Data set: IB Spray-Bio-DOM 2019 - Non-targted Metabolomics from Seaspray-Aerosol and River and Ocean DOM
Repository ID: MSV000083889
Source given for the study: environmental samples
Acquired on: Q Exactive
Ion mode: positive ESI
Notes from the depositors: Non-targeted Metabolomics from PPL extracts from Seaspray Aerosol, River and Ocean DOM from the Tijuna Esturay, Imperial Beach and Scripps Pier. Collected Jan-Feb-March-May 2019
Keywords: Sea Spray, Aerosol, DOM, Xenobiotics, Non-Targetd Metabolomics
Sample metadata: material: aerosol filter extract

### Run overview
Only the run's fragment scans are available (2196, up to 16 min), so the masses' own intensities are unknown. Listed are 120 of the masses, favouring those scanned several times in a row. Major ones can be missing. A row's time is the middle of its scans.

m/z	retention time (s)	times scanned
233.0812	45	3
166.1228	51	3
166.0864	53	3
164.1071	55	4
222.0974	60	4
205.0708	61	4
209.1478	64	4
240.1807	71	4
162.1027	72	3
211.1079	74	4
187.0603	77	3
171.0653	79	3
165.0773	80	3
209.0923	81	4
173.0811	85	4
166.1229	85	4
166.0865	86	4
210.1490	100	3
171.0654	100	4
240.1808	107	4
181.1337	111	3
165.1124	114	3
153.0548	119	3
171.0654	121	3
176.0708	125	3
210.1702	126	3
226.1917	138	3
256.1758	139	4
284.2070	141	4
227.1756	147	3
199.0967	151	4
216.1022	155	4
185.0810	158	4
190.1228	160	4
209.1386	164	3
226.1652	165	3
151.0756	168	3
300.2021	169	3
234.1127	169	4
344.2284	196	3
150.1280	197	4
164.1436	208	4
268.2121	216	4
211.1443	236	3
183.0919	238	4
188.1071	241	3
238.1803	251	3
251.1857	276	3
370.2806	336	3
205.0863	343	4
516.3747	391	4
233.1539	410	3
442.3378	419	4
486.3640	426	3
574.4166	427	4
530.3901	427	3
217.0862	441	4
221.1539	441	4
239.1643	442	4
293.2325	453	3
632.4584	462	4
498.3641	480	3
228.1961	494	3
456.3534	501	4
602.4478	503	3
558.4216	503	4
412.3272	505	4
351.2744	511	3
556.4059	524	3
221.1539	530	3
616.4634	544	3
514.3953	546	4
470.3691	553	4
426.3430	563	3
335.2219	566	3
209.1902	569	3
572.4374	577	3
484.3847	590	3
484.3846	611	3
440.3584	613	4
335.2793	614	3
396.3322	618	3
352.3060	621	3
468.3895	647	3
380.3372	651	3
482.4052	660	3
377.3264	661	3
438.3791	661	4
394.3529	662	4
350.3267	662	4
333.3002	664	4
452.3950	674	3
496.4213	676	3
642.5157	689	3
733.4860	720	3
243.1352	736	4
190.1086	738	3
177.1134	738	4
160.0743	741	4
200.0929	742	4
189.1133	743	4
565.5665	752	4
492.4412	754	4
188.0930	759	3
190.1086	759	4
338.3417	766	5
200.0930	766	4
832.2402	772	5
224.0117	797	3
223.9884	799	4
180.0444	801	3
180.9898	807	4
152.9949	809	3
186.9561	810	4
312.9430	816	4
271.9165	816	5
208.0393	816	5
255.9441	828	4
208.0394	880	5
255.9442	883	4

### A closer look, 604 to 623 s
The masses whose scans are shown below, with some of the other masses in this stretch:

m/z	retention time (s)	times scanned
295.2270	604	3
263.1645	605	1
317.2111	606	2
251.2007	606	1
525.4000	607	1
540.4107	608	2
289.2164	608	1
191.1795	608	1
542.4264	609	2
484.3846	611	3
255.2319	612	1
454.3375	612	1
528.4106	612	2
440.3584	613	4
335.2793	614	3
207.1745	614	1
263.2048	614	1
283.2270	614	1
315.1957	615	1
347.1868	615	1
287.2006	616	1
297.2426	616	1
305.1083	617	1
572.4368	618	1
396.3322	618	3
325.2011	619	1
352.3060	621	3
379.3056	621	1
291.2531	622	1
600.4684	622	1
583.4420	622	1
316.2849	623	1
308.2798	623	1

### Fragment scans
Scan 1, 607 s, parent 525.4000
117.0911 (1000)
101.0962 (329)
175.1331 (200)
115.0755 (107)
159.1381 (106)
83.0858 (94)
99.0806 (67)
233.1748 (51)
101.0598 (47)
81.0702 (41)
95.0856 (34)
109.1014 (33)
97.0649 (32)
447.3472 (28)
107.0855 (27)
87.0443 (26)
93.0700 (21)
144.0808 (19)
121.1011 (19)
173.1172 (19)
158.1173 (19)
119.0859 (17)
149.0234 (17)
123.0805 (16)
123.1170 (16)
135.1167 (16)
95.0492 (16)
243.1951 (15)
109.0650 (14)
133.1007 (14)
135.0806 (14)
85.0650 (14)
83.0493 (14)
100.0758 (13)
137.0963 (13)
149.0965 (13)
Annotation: Composition C27H57O9+; not identified further. Class: Organooxygen compounds.
Assigned peaks: 81.0702 = C6H9+; 83.0858 = C6H11+; 99.0806 = C6H11O+; 101.0598 = C5H9O2+; 101.0962 = C6H13O+; 115.0755 = C6H11O2+; 117.0911 = C6H13O2+; 159.1381 = C9H19O2+; 175.1331 = C9H19O3+; 233.1748 = C12H25O4+

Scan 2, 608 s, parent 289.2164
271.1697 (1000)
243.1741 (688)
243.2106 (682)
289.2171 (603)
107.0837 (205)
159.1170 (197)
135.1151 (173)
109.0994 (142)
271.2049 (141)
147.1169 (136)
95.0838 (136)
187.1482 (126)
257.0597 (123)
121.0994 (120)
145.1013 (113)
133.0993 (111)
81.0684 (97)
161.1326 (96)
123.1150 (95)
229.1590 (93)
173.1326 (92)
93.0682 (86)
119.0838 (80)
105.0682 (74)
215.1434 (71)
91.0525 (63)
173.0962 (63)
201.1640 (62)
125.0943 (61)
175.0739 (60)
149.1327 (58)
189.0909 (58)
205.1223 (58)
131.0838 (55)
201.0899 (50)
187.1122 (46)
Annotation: Composition C19H29O2+; not identified further.
Assigned peaks: 145.1013 = C11H13+; 147.1169 = C11H15+; 149.1327 = C11H17+; 159.1170 = C12H15+; 161.1326 = C12H17+; 173.0962 = C12H13O+; 173.1326 = C13H17+; 187.1122 = C13H15O+; 187.1482 = C14H19+; 189.0909 = C12H13O2+; 201.1640 = C15H21+; 205.1223 = C13H17O2+; 215.1434 = C15H19O+; 229.1590 = C16H21O+; 243.1741 = C17H23O+; 243.2106 = C18H27+; 271.2049 = C19H27O+; 289.2171 = C19H29O2+ (precursor)

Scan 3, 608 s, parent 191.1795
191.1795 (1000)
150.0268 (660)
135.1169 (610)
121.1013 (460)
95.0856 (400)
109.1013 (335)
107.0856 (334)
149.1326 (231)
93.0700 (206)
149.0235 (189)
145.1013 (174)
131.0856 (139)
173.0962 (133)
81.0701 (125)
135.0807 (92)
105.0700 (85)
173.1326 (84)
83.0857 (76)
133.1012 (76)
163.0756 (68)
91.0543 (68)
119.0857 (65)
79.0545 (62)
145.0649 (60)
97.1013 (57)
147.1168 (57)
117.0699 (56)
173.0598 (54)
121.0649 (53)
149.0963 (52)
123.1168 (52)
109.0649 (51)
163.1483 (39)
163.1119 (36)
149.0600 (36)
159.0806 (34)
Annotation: Composition C14H23+; not identified further.
Assigned peaks: 79.0545 = C6H7+; 81.0701 = C6H9+; 83.0857 = C6H11+; 91.0543 = C7H7+; 93.0700 = C7H9+; 95.0856 = C7H11+; 97.1013 = C7H13+; 105.0700 = C8H9+; 107.0856 = C8H11+; 109.1013 = C8H13+; 119.0857 = C9H11+; 121.1013 = C9H13+; 123.1168 = C9H15+; 133.1012 = C10H13+; 135.1169 = C10H15+; 147.1168 = C11H15+; 149.1326 = C11H17+; 163.1483 = C12H19+; 191.1795 = C14H23+ (precursor)

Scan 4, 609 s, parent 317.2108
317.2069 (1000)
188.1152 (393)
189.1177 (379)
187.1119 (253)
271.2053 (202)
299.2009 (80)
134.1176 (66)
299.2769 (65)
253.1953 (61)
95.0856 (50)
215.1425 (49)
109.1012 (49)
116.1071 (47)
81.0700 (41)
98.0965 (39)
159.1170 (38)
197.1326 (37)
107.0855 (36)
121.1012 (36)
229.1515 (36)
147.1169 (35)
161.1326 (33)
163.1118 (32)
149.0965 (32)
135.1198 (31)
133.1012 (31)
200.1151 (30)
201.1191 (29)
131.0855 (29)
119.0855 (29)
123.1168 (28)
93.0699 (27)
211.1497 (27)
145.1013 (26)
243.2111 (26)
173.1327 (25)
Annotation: Mass differences fit H2O to 299.2009, CH2O2 to 271.2053, CH2O2 + H2O to 253.1953. Small ions: 173.1327 C13H17+, 163.1118 C11H15O+, 161.1326 C12H17+, 159.1170 C12H15+, 149.0965 C10H13O+, 147.1169 C11H15+, 145.1013 C11H13+, 133.1012 C10H13+, 131.0855 C10H11+, 123.1168 C9H15+, 121.1012 C9H13+, 119.0855 C9H11+, 116.1071 C6H14NO+, 109.1012 C8H13+, 107.0855 C8H11+, 98.0965 C6H12N+, 95.0856 C7H11+, 93.0699 C7H9+, 81.0700 C6H9+. Formula: undetermined. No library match.

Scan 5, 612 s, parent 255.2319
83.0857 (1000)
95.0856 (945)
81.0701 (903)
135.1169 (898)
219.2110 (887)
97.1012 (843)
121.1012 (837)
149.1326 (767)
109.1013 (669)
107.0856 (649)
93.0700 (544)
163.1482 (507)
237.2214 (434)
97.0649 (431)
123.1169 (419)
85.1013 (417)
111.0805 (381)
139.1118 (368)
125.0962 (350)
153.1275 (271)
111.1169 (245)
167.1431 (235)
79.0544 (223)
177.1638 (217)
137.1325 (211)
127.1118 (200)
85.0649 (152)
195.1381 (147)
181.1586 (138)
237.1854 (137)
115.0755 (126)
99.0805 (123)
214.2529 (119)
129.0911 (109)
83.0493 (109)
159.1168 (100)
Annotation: Composition C16H31O2+; not identified further. Class: Fatty Acyls.
Assigned peaks: 79.0544 = C6H7+; 81.0701 = C6H9+; 83.0493 = C5H7O+; 83.0857 = C6H11+; 85.0649 = C5H9O+; 85.1013 = C6H13+; 93.0700 = C7H9+; 95.0856 = C7H11+; 97.0649 = C6H9O+; 97.1012 = C7H13+; 99.0805 = C6H11O+; 107.0856 = C8H11+; 109.1013 = C8H13+; 111.0805 = C7H11O+; 111.1169 = C8H15+; 115.0755 = C6H11O2+; 121.1012 = C9H13+; 123.1169 = C9H15+; 125.0962 = C8H13O+; 127.1118 = C8H15O+; 129.0911 = C7H13O2+; 135.1169 = C10H15+; 137.1325 = C10H17+; 139.1118 = C9H15O+; 153.1275 = C10H17O+; 167.1431 = C11H19O+; 177.1638 = C13H21+; 181.1586 = C12H21O+; 219.2110 = C16H27+; 237.2214 = C16H29O+

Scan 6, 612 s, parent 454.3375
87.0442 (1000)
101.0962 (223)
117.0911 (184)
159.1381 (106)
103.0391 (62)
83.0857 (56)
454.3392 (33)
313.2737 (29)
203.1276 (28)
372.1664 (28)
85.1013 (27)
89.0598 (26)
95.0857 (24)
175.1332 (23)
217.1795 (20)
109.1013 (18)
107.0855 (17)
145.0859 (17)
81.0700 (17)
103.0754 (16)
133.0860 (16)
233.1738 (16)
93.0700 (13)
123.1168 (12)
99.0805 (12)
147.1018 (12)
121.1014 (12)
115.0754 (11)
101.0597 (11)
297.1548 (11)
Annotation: Likely formula C22H44O8 ([M+NH4]+, ion C22H48NO8+).
Assigned peaks: 83.0857 = C6H11+; 87.0442 = C4H7O2+; 101.0962 = C6H13O+; 103.0391 = C4H7O3+; 117.0911 = C6H13O2+; 159.1381 = C9H19O2+; 454.3392 = C22H48NO8+ (precursor)

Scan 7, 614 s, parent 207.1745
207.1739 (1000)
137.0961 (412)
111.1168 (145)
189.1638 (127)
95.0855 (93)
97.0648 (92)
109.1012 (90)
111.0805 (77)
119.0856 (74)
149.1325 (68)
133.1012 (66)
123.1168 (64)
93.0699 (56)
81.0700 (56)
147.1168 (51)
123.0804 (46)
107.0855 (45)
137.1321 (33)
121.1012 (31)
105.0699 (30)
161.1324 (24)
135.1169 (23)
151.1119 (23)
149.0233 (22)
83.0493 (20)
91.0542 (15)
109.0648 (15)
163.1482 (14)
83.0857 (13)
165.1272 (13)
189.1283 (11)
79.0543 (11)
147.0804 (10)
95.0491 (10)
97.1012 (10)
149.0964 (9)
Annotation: Composition C14H23O+; not identified further.
Assigned peaks: 81.0700 = C6H9+; 83.0493 = C5H7O+; 93.0699 = C7H9+; 95.0855 = C7H11+; 97.0648 = C6H9O+; 105.0699 = C8H9+; 107.0855 = C8H11+; 109.1012 = C8H13+; 111.0805 = C7H11O+; 111.1168 = C8H15+; 119.0856 = C9H11+; 121.1012 = C9H13+; 123.0804 = C8H11O+; 123.1168 = C9H15+; 133.1012 = C10H13+; 135.1169 = C10H15+; 137.0961 = C9H13O+; 137.1321 = C10H17+; 147.1168 = C11H15+; 149.1325 = C11H17+; 151.1119 = C10H15O+; 161.1324 = C12H17+; 189.1638 = C14H21+; 207.1739 = C14H23O+ (precursor)

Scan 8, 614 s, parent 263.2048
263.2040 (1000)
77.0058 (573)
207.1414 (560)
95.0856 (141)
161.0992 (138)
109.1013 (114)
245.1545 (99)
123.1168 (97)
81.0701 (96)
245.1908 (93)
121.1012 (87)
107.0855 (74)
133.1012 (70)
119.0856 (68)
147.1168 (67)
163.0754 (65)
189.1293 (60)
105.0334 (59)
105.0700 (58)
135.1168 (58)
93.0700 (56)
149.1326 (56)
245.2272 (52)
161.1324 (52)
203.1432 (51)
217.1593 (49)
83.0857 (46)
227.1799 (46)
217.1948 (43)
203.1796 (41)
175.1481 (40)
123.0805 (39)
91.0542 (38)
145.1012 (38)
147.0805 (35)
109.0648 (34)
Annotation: Ion formula probably C14H31O2S+. This ion alone may not settle the call.
Assigned peaks: 77.0058 = C2H5OS+; 81.0701 = C6H9+; 83.0857 = C6H11+; 93.0700 = C7H9+; 95.0856 = C7H11+; 107.0855 = C8H11+; 109.1013 = C8H13+; 121.1012 = C9H13+; 123.1168 = C9H15+; 135.1168 = C10H15+; 149.1326 = C11H17+; 161.0992 = C8H17OS+; 207.1414 = C10H23O2S+; 263.2040 = C14H31O2S+ (precursor)

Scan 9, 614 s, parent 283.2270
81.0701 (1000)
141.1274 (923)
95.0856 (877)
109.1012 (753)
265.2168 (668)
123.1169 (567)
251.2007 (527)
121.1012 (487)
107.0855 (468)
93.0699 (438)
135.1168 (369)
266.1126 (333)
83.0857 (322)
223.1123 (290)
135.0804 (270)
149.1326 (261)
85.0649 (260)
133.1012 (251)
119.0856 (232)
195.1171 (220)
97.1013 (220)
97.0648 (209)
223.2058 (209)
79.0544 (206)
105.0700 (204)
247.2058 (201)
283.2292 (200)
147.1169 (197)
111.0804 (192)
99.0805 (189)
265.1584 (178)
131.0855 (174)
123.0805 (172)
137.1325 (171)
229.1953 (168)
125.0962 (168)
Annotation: Composition C17H31O3+; not identified further.
Assigned peaks: 79.0544 = C6H7+; 81.0701 = C6H9+; 83.0857 = C6H11+; 85.0649 = C5H9O+; 93.0699 = C7H9+; 95.0856 = C7H11+; 97.0648 = C6H9O+; 97.1013 = C7H13+; 99.0805 = C6H11O+; 105.0700 = C8H9+; 107.0855 = C8H11+; 109.1012 = C8H13+; 111.0804 = C7H11O+; 119.0856 = C9H11+; 121.1012 = C9H13+; 123.0805 = C8H11O+; 123.1169 = C9H15+; 125.0962 = C8H13O+; 131.0855 = C10H11+; 133.1012 = C10H13+; 135.0804 = C9H11O+; 135.1168 = C10H15+; 137.1325 = C10H17+; 141.1274 = C9H17O+; 147.1169 = C11H15+; 149.1326 = C11H17+; 223.2058 = C15H27O+; 229.1953 = C17H25+; 247.2058 = C17H27O+; 251.2007 = C16H27O2+; 265.2168 = C17H29O2+; 283.2292 = C17H31O3+ (precursor)

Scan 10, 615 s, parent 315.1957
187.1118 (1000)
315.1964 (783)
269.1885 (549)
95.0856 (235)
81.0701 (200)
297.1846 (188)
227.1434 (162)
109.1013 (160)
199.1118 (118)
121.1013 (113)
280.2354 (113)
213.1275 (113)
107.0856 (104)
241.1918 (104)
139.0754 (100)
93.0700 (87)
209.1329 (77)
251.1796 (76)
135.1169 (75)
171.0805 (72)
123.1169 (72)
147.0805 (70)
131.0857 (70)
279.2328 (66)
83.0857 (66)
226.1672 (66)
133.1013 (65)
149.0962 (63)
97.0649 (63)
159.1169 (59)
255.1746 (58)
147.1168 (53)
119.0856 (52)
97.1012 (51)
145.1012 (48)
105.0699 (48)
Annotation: Tentatively CC(C)c1ccc2c(c1)C(=O)CC1C(C)(C(=O)O)CCCC21C or a related isomer (C20H26O3, [M+H]+).
Assigned peaks: 81.0701 = C6H9+; 83.0857 = C6H11+; 93.0700 = C7H9+; 95.0856 = C7H11+; 97.0649 = C6H9O+; 97.1012 = C7H13+; 105.0699 = C8H9+; 107.0856 = C8H11+; 109.1013 = C8H13+; 119.0856 = C9H11+; 121.1013 = C9H13+; 123.1169 = C9H15+; 131.0857 = C10H11+; 133.1013 = C10H13+; 135.1169 = C10H15+; 139.0754 = C8H11O2+; 145.1012 = C11H13+; 147.0805 = C10H11O+; 147.1168 = C11H15+; 149.0962 = C10H13O+; 159.1169 = C12H15+; 171.0805 = C12H11O+; 187.1118 = C13H15O+; 199.1118 = C14H15O+; 209.1329 = C16H17+; 213.1275 = C15H17O+; 227.1434 = C16H19O+; 251.1796 = C19H23+; 255.1746 = C18H23O+; 297.1846 = C20H25O2+; 315.1964 = C20H27O3+ (precursor)
Candidates for C20H26O3 [M+H]+, with the chance of each: CC(C)c1ccc2c(c1)C(=O)CC1C(C)(C(=O)O)CCCC21C: 0.46; CC(C)c1ccc2c(c1)C(=O)CC1C(C)(OC=O)CCCC21C: 0.08; 12-Oxograndiflorenic acid, C=C1CC23CCC4C(C)(C(=O)O)CCCC4(C)C2=CC(=O)C1C3: 0.06; CC(C)c1ccc2c(c1)CC(=O)C1C(C)(C(=O)O)CCCC21C: 0.05; CC(C)c1ccc2c(c1)C(=O)CC1(C)C(C(=O)O)CCCC21C: 0.04; other: 0.31

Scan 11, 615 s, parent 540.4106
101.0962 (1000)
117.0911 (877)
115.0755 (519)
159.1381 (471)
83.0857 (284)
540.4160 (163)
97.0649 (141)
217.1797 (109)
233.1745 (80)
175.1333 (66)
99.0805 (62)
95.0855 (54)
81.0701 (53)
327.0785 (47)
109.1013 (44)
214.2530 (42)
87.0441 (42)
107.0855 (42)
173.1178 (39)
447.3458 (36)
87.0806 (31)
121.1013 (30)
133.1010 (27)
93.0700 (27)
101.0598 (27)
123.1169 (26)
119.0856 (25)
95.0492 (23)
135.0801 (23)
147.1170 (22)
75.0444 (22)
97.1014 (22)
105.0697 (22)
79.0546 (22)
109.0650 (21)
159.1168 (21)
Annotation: Ranked ion formulas (unconfirmed): C27H58NO9+, score 0.54. Top candidate: [M+NH4]+ of C27H54O9. Under C27H58NO9+: assigned ions: 233.1745 C12H25O4+, 217.1797 C12H25O3+, 214.2530 C14H32N+, 175.1333 C9H19O3+, 159.1381 C9H19O2+, 117.0911 C6H13O2+, 115.0755 C6H11O2+, 109.1013 C8H13+, 107.0855 C8H11+, 101.0962 C6H13O+, 99.0805 C6H11O+, 97.0649 C6H9O+, 95.0855 C7H11+, 87.0441 C4H7O2+, 83.0857 C6H11+, 81.0701 C6H9+. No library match.

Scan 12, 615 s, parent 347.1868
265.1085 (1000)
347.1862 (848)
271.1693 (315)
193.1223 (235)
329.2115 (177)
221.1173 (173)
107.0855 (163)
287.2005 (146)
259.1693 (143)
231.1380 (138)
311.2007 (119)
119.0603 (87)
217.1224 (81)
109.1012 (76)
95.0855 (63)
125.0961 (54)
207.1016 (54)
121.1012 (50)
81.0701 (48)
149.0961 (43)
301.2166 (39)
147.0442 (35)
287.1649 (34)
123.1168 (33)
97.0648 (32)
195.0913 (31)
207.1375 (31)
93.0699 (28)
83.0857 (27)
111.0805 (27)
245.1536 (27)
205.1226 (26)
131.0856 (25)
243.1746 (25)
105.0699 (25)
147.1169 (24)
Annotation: Ion formula probably C20H27O5+.
Assigned peaks: 81.0701 = C6H9+; 95.0855 = C7H11+; 107.0855 = C8H11+; 109.1012 = C8H13+; 121.1012 = C9H13+; 125.0961 = C8H13O+; 149.0961 = C10H13O+; 193.1223 = C12H17O2+; 207.1016 = C12H15O3+; 217.1224 = C14H17O2+; 221.1173 = C13H17O3+; 231.1380 = C15H19O2+; 259.1693 = C17H23O2+; 271.1693 = C18H23O2+; 347.1862 = C20H27O5+ (precursor)

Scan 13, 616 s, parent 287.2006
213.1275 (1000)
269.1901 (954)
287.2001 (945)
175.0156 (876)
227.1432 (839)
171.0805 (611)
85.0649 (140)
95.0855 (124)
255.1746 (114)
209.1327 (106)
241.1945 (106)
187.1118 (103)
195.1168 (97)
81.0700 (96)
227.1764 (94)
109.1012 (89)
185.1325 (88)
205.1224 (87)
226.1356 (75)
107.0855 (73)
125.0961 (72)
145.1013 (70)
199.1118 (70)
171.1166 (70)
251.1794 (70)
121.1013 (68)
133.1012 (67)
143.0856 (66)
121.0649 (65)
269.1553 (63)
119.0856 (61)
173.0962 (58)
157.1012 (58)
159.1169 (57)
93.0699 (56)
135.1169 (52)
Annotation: Likely formula C19H26O2 ([M+H]+, ion C19H27O2+).
Assigned peaks: 81.0700 = C6H9+; 85.0649 = C5H9O+; 93.0699 = C7H9+; 95.0855 = C7H11+; 107.0855 = C8H11+; 109.1012 = C8H13+; 119.0856 = C9H11+; 121.0649 = C8H9O+; 121.1013 = C9H13+; 125.0961 = C8H13O+; 133.1012 = C10H13+; 135.1169 = C10H15+; 143.0856 = C11H11+; 145.1013 = C11H13+; 157.1012 = C12H13+; 159.1169 = C12H15+; 171.0805 = C12H11O+; 171.1166 = C13H15+; 173.0962 = C12H13O+; 185.1325 = C14H17+; 187.1118 = C13H15O+; 199.1118 = C14H15O+; 205.1224 = C13H17O2+; 209.1327 = C16H17+; 213.1275 = C15H17O+; 227.1432 = C16H19O+; 241.1945 = C18H25+; 251.1794 = C19H23+; 255.1746 = C18H23O+; 269.1901 = C19H25O+; 287.2001 = C19H27O2+ (precursor)
Candidates for C19H26O2 [M+H]+, with the chance of each: 19-Nor-4-hydroxyabieta-8,11,13-trien-7-one, CC(C)c1ccc2c(c1)C(=O)CC1C(C)(O)CCCC21C: 0.15; other: 0.85

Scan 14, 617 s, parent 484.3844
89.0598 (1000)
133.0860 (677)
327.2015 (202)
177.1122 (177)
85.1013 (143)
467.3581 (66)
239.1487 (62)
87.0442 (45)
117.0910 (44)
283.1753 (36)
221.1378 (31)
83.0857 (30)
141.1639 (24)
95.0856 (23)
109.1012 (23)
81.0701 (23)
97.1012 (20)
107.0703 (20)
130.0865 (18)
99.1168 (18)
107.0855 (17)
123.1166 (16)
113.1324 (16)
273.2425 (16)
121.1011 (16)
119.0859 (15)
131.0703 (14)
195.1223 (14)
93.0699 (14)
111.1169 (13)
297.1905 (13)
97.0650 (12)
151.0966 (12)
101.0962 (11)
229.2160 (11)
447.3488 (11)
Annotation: Tentatively CCCCCCCCCCOCCOCCOCCOCCOCCOCCOCCO or a related isomer (C24H50O8, [M+NH4]+). Class: Organooxygen compounds.
Assigned peaks: 85.1013 = C6H13+; 87.0442 = C4H7O2+; 89.0598 = C4H9O2+; 117.0910 = C6H13O2+; 133.0860 = C6H13O3+; 177.1122 = C8H17O4+; 239.1487 = C10H23O6+; 327.2015 = C14H31O8+; 467.3581 = C24H51O8+

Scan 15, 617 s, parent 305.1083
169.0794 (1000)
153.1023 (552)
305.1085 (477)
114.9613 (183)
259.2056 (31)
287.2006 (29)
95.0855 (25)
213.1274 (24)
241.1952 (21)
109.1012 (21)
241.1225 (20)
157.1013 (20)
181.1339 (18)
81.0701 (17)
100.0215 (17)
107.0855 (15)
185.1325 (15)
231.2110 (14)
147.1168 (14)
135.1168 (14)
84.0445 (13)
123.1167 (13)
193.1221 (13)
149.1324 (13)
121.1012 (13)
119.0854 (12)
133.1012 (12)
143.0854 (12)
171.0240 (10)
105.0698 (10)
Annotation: diazinon, CCOP(=S)(OCC)Oc1cc(C)nc(C(C)C)n1; C12H21N2O3PS, [M+H]+. No standard was run. Class: Carboxylic acids and derivatives.
Assigned peaks: 114.9613 = H4O3PS+; 169.0794 = C8H13N2S+; 305.1085 = C12H22N2O3PS+ (precursor)
Candidates for C12H21N2O3PS [M+H]+, with the chance of each: diazinon, CCOP(=S)(OCC)Oc1cc(C)nc(C(C)C)n1: 0.91; other: 0.09

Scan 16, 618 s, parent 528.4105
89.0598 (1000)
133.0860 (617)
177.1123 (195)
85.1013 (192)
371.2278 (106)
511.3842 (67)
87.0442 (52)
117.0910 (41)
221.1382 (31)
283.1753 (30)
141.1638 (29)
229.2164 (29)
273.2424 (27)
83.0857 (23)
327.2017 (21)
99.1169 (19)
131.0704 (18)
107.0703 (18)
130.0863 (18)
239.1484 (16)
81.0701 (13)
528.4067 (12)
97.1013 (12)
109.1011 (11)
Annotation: Tentatively CCCCCCCCCCOCCOCCOCCOCCOCCOCCOCCOCCO or a related isomer (C26H54O9, [M+NH4]+). Class: Organooxygen compounds.
Assigned peaks: 85.1013 = C6H13+; 87.0442 = C4H7O2+; 89.0598 = C4H9O2+; 117.0910 = C6H13O2+; 133.0860 = C6H13O3+; 177.1123 = C8H17O4+; 371.2278 = C16H35O9+; 511.3842 = C26H55O9+; 528.4067 = C26H58NO9+ (precursor)

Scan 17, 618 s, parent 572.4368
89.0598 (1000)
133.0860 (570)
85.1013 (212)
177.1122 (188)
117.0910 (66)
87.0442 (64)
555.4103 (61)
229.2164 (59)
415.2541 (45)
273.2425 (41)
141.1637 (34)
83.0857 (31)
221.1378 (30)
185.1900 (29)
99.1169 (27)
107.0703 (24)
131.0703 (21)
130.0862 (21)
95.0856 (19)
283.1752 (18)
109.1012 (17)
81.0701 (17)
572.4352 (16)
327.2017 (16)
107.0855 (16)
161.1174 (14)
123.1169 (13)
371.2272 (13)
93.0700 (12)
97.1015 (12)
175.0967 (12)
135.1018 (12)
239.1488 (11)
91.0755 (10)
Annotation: Tentatively CCCCCCCCCCOCCOCCOCCOCCOCCOCCOCCOCCOCCO or a related isomer (C28H58O10, [M+NH4]+). Class: Organooxygen compounds.
Assigned peaks: 85.1013 = C6H13+; 87.0442 = C4H7O2+; 89.0598 = C4H9O2+; 117.0910 = C6H13O2+; 133.0860 = C6H13O3+; 177.1122 = C8H17O4+; 229.2164 = C14H29O2+; 273.2425 = C16H33O3+; 415.2541 = C18H39O10+; 555.4103 = C28H59O10+; 572.4352 = C28H62NO10+ (precursor)

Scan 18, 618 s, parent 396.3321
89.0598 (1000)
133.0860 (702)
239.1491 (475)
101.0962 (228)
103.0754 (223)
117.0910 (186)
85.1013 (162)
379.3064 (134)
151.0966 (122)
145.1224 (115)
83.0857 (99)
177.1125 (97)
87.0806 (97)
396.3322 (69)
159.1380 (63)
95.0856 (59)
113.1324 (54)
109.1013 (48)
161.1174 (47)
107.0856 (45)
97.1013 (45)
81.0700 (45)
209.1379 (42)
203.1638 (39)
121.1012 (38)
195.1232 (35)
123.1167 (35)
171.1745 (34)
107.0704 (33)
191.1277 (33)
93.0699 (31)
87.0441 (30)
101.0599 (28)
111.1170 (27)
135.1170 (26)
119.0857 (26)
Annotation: Likely formula C20H42O6 ([M+NH4]+, ion C20H46NO6+). Class: Organooxygen compounds. This scan alone may not settle the call.
Assigned peaks: 81.0700 = C6H9+; 83.0857 = C6H11+; 85.1013 = C6H13+; 87.0806 = C5H11O+; 89.0598 = C4H9O2+; 95.0856 = C7H11+; 97.1013 = C7H13+; 101.0962 = C6H13O+; 103.0754 = C5H11O2+; 107.0856 = C8H11+; 109.1013 = C8H13+; 113.1324 = C8H17+; 117.0910 = C6H13O2+; 133.0860 = C6H13O3+; 145.1224 = C8H17O2+; 151.0966 = C6H15O4+; 159.1380 = C9H19O2+; 161.1174 = C8H17O3+; 177.1125 = C8H17O4+; 209.1379 = C9H21O5+; 239.1491 = C10H23O6+; 379.3064 = C20H43O6+; 396.3322 = C20H46NO6+ (precursor)

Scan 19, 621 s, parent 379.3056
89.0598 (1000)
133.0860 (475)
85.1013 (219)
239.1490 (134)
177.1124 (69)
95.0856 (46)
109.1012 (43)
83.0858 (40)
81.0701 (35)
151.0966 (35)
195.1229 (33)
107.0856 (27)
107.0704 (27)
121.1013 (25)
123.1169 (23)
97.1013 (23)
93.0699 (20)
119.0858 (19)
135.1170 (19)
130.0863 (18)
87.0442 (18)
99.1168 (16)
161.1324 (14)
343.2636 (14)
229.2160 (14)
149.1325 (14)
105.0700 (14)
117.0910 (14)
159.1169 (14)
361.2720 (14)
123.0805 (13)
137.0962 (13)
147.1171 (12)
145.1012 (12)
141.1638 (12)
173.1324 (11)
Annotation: Elutes with scan 18, and together they fit one molecule, C20H42O6, as [M+NH4]+ there and [M+H]+ here. Tentatively 2-[2-[2-[2-(2-decoxyethoxy)ethoxy]ethoxy]ethoxy]ethanol, CCCCCCCCCCOCCOCCOCCOCCOCCO or a related isomer (C20H42O6, [M+H]+). Class: Organooxygen compounds.
Assigned peaks: 85.1013 = C6H13+; 89.0598 = C4H9O2+; 95.0856 = C7H11+; 109.1012 = C8H13+; 133.0860 = C6H13O3+; 177.1124 = C8H17O4+; 239.1490 = C10H23O6+

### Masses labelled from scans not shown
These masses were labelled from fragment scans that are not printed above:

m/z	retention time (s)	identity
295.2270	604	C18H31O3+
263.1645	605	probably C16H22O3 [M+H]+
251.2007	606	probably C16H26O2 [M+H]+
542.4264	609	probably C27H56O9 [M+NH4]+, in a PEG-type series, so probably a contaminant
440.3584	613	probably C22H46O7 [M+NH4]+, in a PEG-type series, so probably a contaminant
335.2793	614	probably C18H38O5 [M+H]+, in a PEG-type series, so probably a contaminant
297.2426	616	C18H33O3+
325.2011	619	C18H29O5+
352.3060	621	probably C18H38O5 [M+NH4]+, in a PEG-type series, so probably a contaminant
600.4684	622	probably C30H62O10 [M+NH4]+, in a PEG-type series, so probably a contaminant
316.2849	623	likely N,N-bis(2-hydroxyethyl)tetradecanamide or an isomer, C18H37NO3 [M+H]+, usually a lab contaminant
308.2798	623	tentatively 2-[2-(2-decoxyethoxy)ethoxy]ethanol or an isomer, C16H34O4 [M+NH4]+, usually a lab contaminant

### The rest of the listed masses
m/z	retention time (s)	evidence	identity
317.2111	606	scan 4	unknown
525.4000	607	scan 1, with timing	probably [M+H]+ of the molecule that gives 542.4264 (C27H56O9), in a PEG-type series, so probably a contaminant
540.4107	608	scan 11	unknown
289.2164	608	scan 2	C19H29O2+
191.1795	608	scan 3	C14H23+
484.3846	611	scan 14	tentatively CCCCCCCCCCOCCOCCOCCOCCOCCOCCOCCO or an isomer, C24H50O8 [M+NH4]+, usually a lab contaminant
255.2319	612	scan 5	C16H31O2+
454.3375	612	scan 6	probably C22H44O8 [M+NH4]+
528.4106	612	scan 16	tentatively CCCCCCCCCCOCCOCCOCCOCCOCCOCCOCCOCCO or an isomer, C26H54O9 [M+NH4]+, usually a lab contaminant
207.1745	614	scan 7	C14H23O+
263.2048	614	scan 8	tentatively C14H31O2S+
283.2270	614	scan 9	C17H31O3+
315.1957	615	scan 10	tentatively CC(C)c1ccc2c(c1)C(=O)CC1C(C)(C(=O)O)CCCC21C or an isomer, C20H26O3 [M+H]+
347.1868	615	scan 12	tentatively C20H27O5+
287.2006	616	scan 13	probably C19H26O2 [M+H]+
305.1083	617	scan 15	diazinon, C12H21N2O3PS [M+H]+
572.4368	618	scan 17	tentatively CCCCCCCCCCOCCOCCOCCOCCOCCOCCOCCOCCOCCO or an isomer, C28H58O10 [M+NH4]+, usually a lab contaminant
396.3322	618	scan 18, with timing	probably [M+NH4]+ of the molecule that gives 379.3056 (C20H42O6), usually a lab contaminant
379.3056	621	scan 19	tentatively 2-[2-[2-[2-(2-decoxyethoxy)ethoxy]ethoxy]ethoxy]ethanol or an isomer, C20H42O6 [M+H]+, usually a lab contaminant
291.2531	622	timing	probably [M+H]+ of the molecule that gives 308.2798 (tentatively 2-[2-(2-decoxyethoxy)ethoxy]ethanol or an isomer), usually a lab contaminant
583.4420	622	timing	probably [M+H]+ of the molecule that gives 600.4684 (C30H62O10), in a PEG-type series, so probably a contaminant

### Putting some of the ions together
- At 609 s, 2 masses probably come from one molecule, C27H56O9, in a PEG-type series, so probably a contaminant: 542.4264 [M+NH4]+ and 525.4000 [M+H]+.
- At 621 s, 2 masses probably come from one molecule, tentatively 2-[2-[2-[2-(2-decoxyethoxy)ethoxy]ethoxy]ethoxy]ethanol or an isomer (C20H42O6), usually a lab contaminant: 379.3056 [M+H]+ and 396.3322 [M+NH4]+.
- At 622 s, 2 masses probably come from one molecule, C30H62O10, in a PEG-type series, so probably a contaminant: 600.4684 [M+NH4]+ and 583.4420 [M+H]+.
- At 623 s, 2 masses probably come from one molecule, tentatively 2-[2-(2-decoxyethoxy)ethoxy]ethanol or an isomer (C16H34O4), usually a lab contaminant: 308.2798 [M+NH4]+ and 291.2531 [M+H]+.